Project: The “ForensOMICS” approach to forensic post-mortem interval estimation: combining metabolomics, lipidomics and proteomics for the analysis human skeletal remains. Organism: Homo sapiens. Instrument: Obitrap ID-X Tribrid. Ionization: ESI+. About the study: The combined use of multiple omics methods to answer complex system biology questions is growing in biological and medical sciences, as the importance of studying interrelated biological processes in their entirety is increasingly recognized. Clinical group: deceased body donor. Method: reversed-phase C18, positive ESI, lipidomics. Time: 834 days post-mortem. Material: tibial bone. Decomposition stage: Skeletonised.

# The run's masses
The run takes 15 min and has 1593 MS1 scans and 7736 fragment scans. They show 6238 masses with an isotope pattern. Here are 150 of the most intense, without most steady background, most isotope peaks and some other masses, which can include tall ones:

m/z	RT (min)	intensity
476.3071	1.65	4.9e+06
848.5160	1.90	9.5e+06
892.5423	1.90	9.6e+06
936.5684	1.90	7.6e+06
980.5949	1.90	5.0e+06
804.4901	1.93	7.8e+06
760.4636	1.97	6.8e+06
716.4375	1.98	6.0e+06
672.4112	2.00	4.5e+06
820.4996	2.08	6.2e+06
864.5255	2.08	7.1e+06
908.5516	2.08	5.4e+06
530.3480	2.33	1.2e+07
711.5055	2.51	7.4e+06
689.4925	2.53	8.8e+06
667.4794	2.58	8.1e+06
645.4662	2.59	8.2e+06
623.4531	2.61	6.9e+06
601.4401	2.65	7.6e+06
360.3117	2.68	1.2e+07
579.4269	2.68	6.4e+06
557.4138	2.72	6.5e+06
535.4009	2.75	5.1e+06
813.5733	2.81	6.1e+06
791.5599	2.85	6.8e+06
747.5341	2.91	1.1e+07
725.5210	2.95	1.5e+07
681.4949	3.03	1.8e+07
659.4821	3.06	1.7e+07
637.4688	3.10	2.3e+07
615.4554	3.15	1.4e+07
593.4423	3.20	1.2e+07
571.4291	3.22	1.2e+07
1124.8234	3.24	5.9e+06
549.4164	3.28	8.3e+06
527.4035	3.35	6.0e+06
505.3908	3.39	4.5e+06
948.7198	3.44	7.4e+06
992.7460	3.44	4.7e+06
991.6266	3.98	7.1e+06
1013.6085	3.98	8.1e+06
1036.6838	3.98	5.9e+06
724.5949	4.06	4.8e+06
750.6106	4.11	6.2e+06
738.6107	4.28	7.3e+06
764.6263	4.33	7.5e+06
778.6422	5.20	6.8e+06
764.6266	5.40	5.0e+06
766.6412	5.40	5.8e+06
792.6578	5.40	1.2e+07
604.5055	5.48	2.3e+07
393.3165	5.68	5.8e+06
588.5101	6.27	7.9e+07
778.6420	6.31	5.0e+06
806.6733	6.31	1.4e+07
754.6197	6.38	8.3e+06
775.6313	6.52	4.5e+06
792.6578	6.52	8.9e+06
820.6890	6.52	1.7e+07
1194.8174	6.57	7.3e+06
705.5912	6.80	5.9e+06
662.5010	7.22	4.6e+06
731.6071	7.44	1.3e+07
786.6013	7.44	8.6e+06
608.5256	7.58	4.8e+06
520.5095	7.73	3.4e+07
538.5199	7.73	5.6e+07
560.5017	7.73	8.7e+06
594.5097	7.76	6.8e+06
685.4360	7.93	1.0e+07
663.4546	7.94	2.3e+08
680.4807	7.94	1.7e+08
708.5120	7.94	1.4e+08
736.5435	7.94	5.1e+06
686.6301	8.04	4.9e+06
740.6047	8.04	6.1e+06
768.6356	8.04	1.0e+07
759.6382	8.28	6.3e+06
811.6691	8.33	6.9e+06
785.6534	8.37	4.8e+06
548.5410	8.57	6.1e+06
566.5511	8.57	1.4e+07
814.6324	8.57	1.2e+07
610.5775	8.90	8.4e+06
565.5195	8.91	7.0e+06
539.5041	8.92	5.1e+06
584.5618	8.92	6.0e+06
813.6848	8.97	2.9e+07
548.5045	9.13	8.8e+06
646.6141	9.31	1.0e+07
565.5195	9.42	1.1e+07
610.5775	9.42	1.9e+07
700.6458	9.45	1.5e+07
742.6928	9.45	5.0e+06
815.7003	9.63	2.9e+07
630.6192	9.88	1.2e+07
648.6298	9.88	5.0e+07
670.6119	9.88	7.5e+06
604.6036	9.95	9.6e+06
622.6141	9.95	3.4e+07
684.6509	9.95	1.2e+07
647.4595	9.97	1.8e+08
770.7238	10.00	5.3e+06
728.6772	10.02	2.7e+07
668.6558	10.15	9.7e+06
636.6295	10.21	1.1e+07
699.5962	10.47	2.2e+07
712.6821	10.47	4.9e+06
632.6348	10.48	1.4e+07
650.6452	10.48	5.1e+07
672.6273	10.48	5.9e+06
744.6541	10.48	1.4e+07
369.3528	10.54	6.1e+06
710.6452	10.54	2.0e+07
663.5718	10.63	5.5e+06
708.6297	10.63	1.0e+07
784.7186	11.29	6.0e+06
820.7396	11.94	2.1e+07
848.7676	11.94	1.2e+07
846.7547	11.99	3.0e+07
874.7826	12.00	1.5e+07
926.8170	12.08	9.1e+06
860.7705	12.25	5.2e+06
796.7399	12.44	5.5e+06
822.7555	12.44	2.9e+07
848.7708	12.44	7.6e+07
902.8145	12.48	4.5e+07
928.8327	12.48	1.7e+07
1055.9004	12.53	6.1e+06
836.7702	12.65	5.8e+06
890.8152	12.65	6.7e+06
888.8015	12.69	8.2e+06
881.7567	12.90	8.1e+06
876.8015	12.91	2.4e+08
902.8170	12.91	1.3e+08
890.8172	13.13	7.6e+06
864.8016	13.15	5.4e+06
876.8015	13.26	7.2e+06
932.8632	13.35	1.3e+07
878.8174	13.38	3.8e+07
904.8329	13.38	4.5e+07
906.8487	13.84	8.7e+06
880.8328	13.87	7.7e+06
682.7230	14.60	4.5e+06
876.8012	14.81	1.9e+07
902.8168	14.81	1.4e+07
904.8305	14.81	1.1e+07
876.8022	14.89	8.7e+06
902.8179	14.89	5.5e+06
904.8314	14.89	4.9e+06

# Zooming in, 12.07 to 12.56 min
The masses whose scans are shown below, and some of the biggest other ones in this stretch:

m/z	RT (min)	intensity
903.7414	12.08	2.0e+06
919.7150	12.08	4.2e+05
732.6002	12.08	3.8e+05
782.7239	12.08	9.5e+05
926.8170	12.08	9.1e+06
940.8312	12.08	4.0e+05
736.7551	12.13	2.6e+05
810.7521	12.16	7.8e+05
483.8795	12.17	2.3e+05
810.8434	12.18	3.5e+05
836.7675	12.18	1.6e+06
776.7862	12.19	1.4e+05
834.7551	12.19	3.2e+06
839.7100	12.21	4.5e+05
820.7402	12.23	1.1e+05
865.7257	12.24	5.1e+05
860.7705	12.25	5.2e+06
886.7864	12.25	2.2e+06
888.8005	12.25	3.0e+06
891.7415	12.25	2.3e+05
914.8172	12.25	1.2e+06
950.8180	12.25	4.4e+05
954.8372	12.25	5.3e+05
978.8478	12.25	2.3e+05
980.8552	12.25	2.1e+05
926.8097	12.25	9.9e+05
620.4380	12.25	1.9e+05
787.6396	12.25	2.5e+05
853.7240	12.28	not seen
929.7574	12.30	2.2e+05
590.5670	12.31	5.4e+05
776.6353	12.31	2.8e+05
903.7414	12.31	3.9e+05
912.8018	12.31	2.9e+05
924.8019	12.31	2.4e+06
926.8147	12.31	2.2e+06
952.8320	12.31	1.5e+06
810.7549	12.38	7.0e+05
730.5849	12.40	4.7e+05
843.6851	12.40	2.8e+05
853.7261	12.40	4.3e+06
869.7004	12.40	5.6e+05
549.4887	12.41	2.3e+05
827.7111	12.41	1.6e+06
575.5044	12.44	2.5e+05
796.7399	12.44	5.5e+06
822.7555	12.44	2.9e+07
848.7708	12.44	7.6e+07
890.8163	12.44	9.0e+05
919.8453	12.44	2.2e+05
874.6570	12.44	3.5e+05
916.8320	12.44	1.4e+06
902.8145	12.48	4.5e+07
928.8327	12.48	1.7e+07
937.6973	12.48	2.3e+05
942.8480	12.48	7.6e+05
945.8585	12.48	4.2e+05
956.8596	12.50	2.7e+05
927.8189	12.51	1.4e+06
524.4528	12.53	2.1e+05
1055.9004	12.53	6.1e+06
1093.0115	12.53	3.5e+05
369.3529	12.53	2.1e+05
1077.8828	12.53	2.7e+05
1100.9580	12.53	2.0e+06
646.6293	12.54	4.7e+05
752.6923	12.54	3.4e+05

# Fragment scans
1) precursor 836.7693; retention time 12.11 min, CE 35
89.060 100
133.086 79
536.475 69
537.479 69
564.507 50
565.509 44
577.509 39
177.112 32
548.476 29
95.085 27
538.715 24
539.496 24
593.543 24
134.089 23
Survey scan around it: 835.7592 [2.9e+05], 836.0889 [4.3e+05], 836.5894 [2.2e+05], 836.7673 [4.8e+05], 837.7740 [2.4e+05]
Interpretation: The ion is C52H102NO6+. This scan alone may not settle the call.

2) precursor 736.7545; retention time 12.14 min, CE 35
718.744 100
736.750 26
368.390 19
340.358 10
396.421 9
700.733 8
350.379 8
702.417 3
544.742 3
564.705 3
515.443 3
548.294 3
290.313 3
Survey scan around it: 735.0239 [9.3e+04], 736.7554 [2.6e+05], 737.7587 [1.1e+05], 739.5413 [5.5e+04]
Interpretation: Likely formula C48H97NO3 ([M+H]+, ion C48H98NO3+). Likely class: Sphingolipids.
Fragment ions:
736.750 precursor
718.744 C48H96NO2+ (loss of H2O)
700.733 C48H94NO+ (loss of 2 H2O)
368.390 C24H50NO+
350.379 C24H48N+
340.358 C22H46NO+

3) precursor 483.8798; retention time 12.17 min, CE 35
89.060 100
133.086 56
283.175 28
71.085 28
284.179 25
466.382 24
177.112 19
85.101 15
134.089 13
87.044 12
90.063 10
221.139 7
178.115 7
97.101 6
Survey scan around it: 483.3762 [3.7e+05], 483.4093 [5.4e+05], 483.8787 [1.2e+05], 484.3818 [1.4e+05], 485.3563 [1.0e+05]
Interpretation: Low-mass fragments fit 97.101 C7H13+, 89.060 C4H9O2+, 87.044 C4H7O2+, 85.101 C6H13+, 71.085 C5H11+. Commonly read as 89.060 (polyethylene glycol unit), though other structures fit. Formula: undetermined. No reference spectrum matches. The spectrum may be mixed.

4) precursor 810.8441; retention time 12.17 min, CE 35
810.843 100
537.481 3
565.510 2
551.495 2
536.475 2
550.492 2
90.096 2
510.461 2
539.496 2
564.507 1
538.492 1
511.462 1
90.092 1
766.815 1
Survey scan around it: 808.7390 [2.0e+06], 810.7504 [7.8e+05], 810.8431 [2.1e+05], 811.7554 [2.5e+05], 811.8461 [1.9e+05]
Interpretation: Formula: undetermined. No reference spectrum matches. The spectrum may be mixed.

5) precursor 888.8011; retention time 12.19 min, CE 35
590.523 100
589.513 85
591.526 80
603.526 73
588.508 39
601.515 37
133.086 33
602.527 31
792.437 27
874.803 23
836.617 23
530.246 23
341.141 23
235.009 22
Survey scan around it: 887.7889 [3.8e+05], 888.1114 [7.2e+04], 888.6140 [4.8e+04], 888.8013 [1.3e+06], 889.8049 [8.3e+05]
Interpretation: The ion is C56H106NO6+.

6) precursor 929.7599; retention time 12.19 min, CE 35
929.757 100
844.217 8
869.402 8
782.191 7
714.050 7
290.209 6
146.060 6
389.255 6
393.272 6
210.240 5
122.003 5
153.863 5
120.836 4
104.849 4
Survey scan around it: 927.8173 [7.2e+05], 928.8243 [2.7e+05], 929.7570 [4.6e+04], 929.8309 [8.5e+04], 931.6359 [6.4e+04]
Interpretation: Tentative composition C59H102NaO6+. This scan alone may not settle the call. The spectrum may be mixed.

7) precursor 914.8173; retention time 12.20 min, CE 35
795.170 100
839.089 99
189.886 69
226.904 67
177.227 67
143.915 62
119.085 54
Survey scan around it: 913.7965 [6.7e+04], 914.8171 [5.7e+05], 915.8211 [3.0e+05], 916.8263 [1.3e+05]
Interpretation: Tentative composition C58H108NO6+. Much of the strong signal is not assigned to this ion.

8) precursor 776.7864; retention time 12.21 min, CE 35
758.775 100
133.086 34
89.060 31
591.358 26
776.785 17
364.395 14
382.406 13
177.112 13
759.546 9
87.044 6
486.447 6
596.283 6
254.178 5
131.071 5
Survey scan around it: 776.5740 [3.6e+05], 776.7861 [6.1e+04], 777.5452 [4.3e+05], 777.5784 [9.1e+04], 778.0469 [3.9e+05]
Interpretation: Likely formula C51H103NO4 ([M+H-H2O]+, ion C51H102NO3+). The spectrum may be mixed.
Fragment ions:
776.785 precursor
758.775 C51H100NO2+ (loss of H2O)
364.395 C25H50N+
131.071 C6H11O3+
87.044 C4H7O2+

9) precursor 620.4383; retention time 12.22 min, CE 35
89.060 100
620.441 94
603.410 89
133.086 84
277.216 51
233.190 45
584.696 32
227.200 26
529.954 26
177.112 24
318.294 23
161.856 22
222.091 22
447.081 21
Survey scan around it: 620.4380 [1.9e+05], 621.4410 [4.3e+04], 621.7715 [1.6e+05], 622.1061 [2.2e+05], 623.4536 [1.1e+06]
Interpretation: Mass differences fit NH3 to 603.410. Low-mass fragments fit 89.060 C4H9O2+. Commonly read as 89.060 (polyethylene glycol unit), though other structures fit. Formula: undetermined. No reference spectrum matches.

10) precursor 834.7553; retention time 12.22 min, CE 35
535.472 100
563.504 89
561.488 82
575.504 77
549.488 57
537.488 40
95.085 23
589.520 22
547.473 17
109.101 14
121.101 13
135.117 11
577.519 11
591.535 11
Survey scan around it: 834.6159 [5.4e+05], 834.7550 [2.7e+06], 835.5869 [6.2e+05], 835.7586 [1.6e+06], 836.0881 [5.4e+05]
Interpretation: triacylglycerol; TG 49:2; C52H96O6; [M+NH4]+. Only the total of carbons and double bonds is known.
Fragment ions:
591.535 C38H71O4+
589.520 C38H69O4+
577.519 C37H69O4+
575.504 C37H67O4+
563.504 C36H67O4+
561.488 C36H65O4+
549.488 C35H65O4+
547.473 C35H63O4+
537.488 C34H65O4+
535.472 C34H63O4+
135.117 C10H15+
121.101 C9H13+
109.101 C8H13+
95.085 C7H11+

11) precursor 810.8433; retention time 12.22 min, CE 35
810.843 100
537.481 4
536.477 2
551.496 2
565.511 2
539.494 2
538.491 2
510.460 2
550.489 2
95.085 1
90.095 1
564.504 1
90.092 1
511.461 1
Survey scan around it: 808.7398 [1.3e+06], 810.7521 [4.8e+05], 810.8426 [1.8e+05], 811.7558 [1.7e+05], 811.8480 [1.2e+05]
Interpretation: Low-mass fragments fit 95.085 C7H11+. Formula: undetermined. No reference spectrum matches. The spectrum may be mixed.

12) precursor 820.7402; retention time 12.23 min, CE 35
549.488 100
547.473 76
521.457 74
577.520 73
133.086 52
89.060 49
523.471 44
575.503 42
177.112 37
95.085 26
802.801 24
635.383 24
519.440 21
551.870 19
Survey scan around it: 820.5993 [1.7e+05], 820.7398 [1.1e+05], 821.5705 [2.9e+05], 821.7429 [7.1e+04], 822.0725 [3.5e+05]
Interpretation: Tentative composition C51H98NO6+. The spectrum may be mixed.
Fragment ions:
577.520 C37H69O4+
575.503 C37H67O4+
549.488 C35H65O4+
547.473 C35H63O4+
523.471 C33H63O4+
521.457 C33H61O4+
519.440 C33H59O4+
95.085 C7H11+

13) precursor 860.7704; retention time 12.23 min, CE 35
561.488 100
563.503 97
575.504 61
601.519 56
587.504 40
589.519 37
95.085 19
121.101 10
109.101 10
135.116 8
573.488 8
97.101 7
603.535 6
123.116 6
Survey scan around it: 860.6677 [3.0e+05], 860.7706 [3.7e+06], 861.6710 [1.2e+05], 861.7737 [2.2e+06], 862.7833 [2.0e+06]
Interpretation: Lipid: TG 51:3 (C54H98O6, [M+NH4]+). Sum composition; the individual chains are not resolved.
Fragment ions:
603.535 C39H71O4+
601.519 C39H69O4+
589.519 C38H69O4+
587.504 C38H67O4+
575.504 C37H67O4+
573.488 C37H65O4+
563.503 C36H67O4+
561.488 C36H65O4+
135.116 C10H15+
123.116 C9H15+
121.101 C9H13+
109.101 C8H13+
97.101 C7H13+
95.085 C7H11+

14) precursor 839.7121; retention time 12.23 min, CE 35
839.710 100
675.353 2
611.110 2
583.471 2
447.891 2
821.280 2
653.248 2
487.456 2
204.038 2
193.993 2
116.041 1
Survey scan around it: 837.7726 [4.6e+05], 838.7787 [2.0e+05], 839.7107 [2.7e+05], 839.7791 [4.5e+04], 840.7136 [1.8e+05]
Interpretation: Appears at about the same time as scan 10, and together they fit one molecule, C52H96O6, as [M+NH4]+ there and [M+Na]+ here. That would make the ion C52H96NaO6+.

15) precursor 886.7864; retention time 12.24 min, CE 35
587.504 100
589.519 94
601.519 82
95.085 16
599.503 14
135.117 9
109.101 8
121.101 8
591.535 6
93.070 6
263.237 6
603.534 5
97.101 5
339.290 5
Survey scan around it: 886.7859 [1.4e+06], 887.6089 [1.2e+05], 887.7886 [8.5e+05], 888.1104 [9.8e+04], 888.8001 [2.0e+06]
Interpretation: Level 3: TG 53:4 | C56H100O6 | [M+NH4]+.
Fragment ions:
603.534 C39H71O4+
601.519 C39H69O4+
599.503 C39H67O4+
591.535 C38H71O4+
589.519 C38H69O4+
587.504 C38H67O4+
339.290 C21H39O3+
263.237 C18H31O+
135.117 C10H15+
121.101 C9H13+
109.101 C8H13+
97.101 C7H13+
95.085 C7H11+
93.070 C7H9+

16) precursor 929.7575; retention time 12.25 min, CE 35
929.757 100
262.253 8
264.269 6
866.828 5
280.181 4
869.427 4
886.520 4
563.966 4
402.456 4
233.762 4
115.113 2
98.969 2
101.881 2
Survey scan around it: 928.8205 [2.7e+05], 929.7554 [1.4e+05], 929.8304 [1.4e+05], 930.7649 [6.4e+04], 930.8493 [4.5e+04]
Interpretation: The ion is C59H102NaO6+. This scan alone may not settle the call. The spectrum may be mixed.

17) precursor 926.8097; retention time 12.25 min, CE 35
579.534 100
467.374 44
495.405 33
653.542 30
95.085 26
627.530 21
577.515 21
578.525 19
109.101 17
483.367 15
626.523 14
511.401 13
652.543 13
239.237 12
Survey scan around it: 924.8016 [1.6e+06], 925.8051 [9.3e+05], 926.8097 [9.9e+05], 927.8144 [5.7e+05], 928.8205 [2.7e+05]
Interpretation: Tentative composition C59H106NO6+.

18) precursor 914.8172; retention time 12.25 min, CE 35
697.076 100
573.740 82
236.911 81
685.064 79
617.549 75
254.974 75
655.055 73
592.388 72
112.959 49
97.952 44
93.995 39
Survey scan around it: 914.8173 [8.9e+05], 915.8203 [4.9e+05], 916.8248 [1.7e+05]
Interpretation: Tentative composition C58H108NO6+. Much of the strong signal is not assigned to this ion.

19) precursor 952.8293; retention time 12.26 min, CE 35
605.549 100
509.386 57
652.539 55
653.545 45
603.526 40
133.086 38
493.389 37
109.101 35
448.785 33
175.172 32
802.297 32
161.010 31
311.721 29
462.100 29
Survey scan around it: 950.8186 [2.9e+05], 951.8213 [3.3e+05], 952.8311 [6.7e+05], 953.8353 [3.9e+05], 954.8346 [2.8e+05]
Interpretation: The ion is C61H110NO6+. This scan alone may not settle the call.

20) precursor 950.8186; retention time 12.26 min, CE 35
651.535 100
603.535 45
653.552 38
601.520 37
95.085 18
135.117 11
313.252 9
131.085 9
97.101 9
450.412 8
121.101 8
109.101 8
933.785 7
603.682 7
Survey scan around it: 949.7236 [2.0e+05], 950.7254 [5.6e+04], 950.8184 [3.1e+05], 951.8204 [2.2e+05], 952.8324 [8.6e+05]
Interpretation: Level 3: TG 58:7 | C61H104O6 | [M+NH4]+.
Fragment ions:
653.552 C43H73O4+
651.535 C43H71O4+
603.535 C39H71O4+
601.520 C39H69O4+
313.252 C22H33O+
135.117 C10H15+
131.085 C10H11+
121.101 C9H13+
109.101 C8H13+
97.101 C7H13+
95.085 C7H11+

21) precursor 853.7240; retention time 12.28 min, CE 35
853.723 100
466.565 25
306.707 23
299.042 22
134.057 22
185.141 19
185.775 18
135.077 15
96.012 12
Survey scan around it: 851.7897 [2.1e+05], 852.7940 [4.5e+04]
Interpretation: Tentative composition C53H98NaO6+. This scan alone may not settle the call.

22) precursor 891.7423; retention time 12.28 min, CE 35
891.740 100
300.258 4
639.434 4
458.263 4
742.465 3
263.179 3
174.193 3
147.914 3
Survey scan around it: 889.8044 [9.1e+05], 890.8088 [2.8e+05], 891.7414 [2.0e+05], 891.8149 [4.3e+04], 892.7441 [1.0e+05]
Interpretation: Elutes with scan 15, and the two masses fit one molecule, C56H100O6, as [M+NH4]+ there and [M+Na]+ here. That would make the ion C56H100NaO6+.

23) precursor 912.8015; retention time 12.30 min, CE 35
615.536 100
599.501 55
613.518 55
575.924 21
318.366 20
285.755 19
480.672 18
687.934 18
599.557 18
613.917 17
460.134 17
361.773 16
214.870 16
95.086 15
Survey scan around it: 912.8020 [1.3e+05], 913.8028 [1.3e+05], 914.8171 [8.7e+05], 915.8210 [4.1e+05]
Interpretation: triacylglycerol; TG 55:5; C58H102O6; [M+NH4]+.
Fragment ions:
615.536 C40H71O4+
613.518 C40H69O4+
95.086 C7H11+

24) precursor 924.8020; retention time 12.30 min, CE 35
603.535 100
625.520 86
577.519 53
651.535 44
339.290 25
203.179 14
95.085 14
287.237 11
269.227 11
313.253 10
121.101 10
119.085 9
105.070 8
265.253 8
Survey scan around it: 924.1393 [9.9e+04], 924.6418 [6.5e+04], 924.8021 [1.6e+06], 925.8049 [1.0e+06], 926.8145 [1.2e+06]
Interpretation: Level 3: TG 56:6 | C59H102O6 | [M+NH4]+.
Fragment ions:
651.535 C43H71O4+
625.520 C41H69O4+
603.535 C39H71O4+
577.519 C37H69O4+
339.290 C21H39O3+
313.253 C22H33O+
287.237 C20H31O+
269.227 C20H29+
265.253 C18H33O+
203.179 C15H23+
121.101 C9H13+
119.085 C9H11+
105.070 C8H9+
95.085 C7H11+

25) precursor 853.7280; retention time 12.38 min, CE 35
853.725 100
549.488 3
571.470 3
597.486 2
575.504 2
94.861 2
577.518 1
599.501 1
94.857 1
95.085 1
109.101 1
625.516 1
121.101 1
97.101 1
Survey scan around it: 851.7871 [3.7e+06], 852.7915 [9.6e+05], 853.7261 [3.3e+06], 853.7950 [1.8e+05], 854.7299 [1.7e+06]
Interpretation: Likely formula C53H98O6 ([M+Na]+, ion C53H98NaO6+). Likely class: Glycerolipids.
Fragment ions:
853.725 precursor
625.516 C39H70NaO4+
599.501 C37H68NaO4+
597.486 C37H66NaO4+
575.504 C37H67O4+
549.488 C35H65O4+
121.101 C9H13+
109.101 C8H13+
97.101 C7H13+
95.085 C7H11+

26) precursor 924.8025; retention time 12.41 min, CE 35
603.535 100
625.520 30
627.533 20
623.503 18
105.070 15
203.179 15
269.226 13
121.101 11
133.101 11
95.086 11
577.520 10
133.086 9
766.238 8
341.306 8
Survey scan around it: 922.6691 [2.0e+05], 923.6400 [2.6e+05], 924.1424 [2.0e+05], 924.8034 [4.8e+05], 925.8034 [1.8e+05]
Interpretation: Tentative composition C59H106NO6+.
Fragment ions:
627.533 C41H71O4+
625.520 C41H69O4+
623.503 C41H67O4+
603.535 C39H71O4+
577.520 C37H69O4+
341.306 C21H41O3+
269.226 C20H29+
203.179 C15H23+
121.101 C9H13+
105.070 C8H9+
95.086 C7H11+

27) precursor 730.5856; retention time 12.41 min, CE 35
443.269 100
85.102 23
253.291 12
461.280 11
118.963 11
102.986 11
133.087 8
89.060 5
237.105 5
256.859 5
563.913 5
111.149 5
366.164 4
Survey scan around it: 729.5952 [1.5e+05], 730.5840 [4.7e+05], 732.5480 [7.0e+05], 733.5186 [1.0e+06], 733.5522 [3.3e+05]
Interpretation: Low-mass fragments fit 89.060 C4H9O2+, 85.102 C6H13+. Formula: undetermined. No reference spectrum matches.

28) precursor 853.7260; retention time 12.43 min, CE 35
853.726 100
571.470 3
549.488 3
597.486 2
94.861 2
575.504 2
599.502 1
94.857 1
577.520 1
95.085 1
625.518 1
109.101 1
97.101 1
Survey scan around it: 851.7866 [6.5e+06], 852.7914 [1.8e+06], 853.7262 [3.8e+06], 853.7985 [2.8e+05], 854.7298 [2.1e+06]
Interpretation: Likely formula C53H98O6 ([M+Na]+, ion C53H98NaO6+). Likely class: Glycerolipids.
Fragment ions:
853.726 precursor
625.518 C39H70NaO4+
597.486 C37H66NaO4+
577.520 C37H69O4+
575.504 C37H67O4+
549.488 C35H65O4+
109.101 C8H13+
97.101 C7H13+
95.085 C7H11+

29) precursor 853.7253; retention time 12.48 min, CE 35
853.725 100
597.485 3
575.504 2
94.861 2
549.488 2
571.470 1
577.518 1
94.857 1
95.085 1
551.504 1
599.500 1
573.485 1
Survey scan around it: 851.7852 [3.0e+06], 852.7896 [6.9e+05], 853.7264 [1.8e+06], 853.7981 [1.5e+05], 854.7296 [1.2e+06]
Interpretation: Likely formula C53H98O6 ([M+Na]+, ion C53H98NaO6+). Likely class: Glycerolipids.
Fragment ions:
853.725 precursor
599.500 C37H68NaO4+
597.485 C37H66NaO4+
575.504 C37H67O4+
573.485 C35H66NaO4+
551.504 C35H67O4+
549.488 C35H65O4+
95.085 C7H11+

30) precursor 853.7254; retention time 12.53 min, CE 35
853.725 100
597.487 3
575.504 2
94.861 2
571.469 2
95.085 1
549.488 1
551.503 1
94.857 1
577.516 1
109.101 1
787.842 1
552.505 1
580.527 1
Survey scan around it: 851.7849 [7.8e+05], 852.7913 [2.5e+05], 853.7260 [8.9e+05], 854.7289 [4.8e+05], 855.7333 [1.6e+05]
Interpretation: Likely formula C53H98O6 ([M+Na]+, ion C53H98NaO6+). Likely class: Glycerolipids.
Fragment ions:
853.725 precursor
597.487 C37H66NaO4+
577.516 C35H70NaO4+
575.504 C37H67O4+
571.469 C35H64NaO4+
551.503 C35H67O4+
549.488 C35H65O4+
109.101 C8H13+
95.085 C7H11+

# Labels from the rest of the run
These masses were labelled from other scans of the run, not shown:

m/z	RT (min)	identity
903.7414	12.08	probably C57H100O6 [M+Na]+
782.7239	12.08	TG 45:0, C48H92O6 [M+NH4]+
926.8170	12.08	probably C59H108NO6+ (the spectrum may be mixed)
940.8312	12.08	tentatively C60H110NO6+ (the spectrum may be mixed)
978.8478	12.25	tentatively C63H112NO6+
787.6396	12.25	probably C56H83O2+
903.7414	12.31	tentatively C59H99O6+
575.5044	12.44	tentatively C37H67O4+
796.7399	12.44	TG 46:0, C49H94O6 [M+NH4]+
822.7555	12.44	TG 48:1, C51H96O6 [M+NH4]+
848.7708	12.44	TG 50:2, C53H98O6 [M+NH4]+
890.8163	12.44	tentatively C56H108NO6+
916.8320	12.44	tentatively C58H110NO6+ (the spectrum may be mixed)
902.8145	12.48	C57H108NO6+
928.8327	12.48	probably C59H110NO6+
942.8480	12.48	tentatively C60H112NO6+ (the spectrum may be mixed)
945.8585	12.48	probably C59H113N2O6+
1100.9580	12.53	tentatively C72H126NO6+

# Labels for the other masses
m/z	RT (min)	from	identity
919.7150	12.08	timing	probably [M+K]+ of the molecule that gives 903.7414 (C57H100O6)
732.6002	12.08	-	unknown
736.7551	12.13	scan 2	probably C48H97NO3 [M+H]+
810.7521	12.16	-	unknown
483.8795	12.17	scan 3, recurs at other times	unknown (perhaps background, or a peak's tail)
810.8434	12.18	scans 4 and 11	unknown
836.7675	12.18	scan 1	probably C52H102NO6+
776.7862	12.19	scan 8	probably C51H103NO4 [M+H-H2O]+ (the spectrum may be mixed)
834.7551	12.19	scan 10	TG 49:2, C52H96O6 [M+NH4]+
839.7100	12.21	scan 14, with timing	probably [M+Na]+ of the molecule that gives 834.7551 (TG 49:2)
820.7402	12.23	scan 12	tentatively C51H98NO6+ (the spectrum may be mixed)
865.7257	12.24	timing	probably [M+Na]+ of the molecule that gives 860.7705 (TG 51:3)
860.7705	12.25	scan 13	TG 51:3, C54H98O6 [M+NH4]+
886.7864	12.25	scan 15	TG 53:4, C56H100O6 [M+NH4]+
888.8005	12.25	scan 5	probably C56H106NO6+
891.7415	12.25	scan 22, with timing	probably [M+Na]+ of the molecule that gives 886.7864 (TG 53:4)
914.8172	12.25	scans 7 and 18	tentatively C58H108NO6+ (the spectrum may be mixed)
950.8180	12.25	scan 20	TG 58:7, C61H104O6 [M+NH4]+
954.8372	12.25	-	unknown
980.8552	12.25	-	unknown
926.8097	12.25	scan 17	perhaps an isotope peak of C59H106NO6+
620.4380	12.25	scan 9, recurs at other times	unknown (perhaps background, or a peak's tail)
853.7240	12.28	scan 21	tentatively C53H98NaO6+ (not in the survey scan, so doubtful)
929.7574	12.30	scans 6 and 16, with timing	probably [M+Na]+ of the molecule that gives 924.8019 (TG 56:6)
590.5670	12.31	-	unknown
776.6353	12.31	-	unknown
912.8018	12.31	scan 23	TG 55:5, C58H102O6 [M+NH4]+
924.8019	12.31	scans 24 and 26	TG 56:6, C59H102O6 [M+NH4]+
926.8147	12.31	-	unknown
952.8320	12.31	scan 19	probably C61H110NO6+
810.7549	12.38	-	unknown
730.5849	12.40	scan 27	unknown
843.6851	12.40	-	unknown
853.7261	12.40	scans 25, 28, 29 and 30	probably C53H98O6 [M+Na]+
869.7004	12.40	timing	probably [M+K]+ of the molecule that gives 853.7261 (C53H98O6)
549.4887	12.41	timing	probably an in-source fragment of the molecule that gives 853.7261 (C53H98O6)
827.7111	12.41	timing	probably [M+Na]+ of the molecule that gives 822.7555 (TG 48:1)
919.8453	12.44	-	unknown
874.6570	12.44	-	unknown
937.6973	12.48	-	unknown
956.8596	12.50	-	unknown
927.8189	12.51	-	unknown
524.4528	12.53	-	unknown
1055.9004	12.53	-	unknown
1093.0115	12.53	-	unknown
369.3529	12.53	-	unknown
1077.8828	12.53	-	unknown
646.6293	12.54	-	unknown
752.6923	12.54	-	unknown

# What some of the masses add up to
- At 12.08 min, 2 masses probably come from one molecule, C57H100O6: 903.7414 [M+Na]+ and 919.7150 [M+K]+.
- At 12.19 min, 2 masses probably come from one molecule, TG 49:2 (C52H96O6): 834.7551 [M+NH4]+ and 839.7100 [M+Na]+.
- At 12.25 min, 2 masses probably come from one molecule, TG 51:3 (C54H98O6): 860.7705 [M+NH4]+ and 865.7257 [M+Na]+.
- At 12.25 min, 2 masses probably come from one molecule, TG 53:4 (C56H100O6): 886.7864 [M+NH4]+ and 891.7415 [M+Na]+.
- At 12.31 min, 2 masses probably come from one molecule, TG 56:6 (C59H102O6): 924.8019 [M+NH4]+ and 929.7574 [M+Na]+.
- At 12.40 min, 3 masses probably come from one molecule, C53H98O6: 853.7261 [M+Na]+, 869.7004 [M+K]+ and 549.4887 fragment.
- At 12.44 min, 2 masses probably come from one molecule, TG 48:1 (C51H96O6): 822.7555 [M+NH4]+ and 827.7111 [M+Na]+.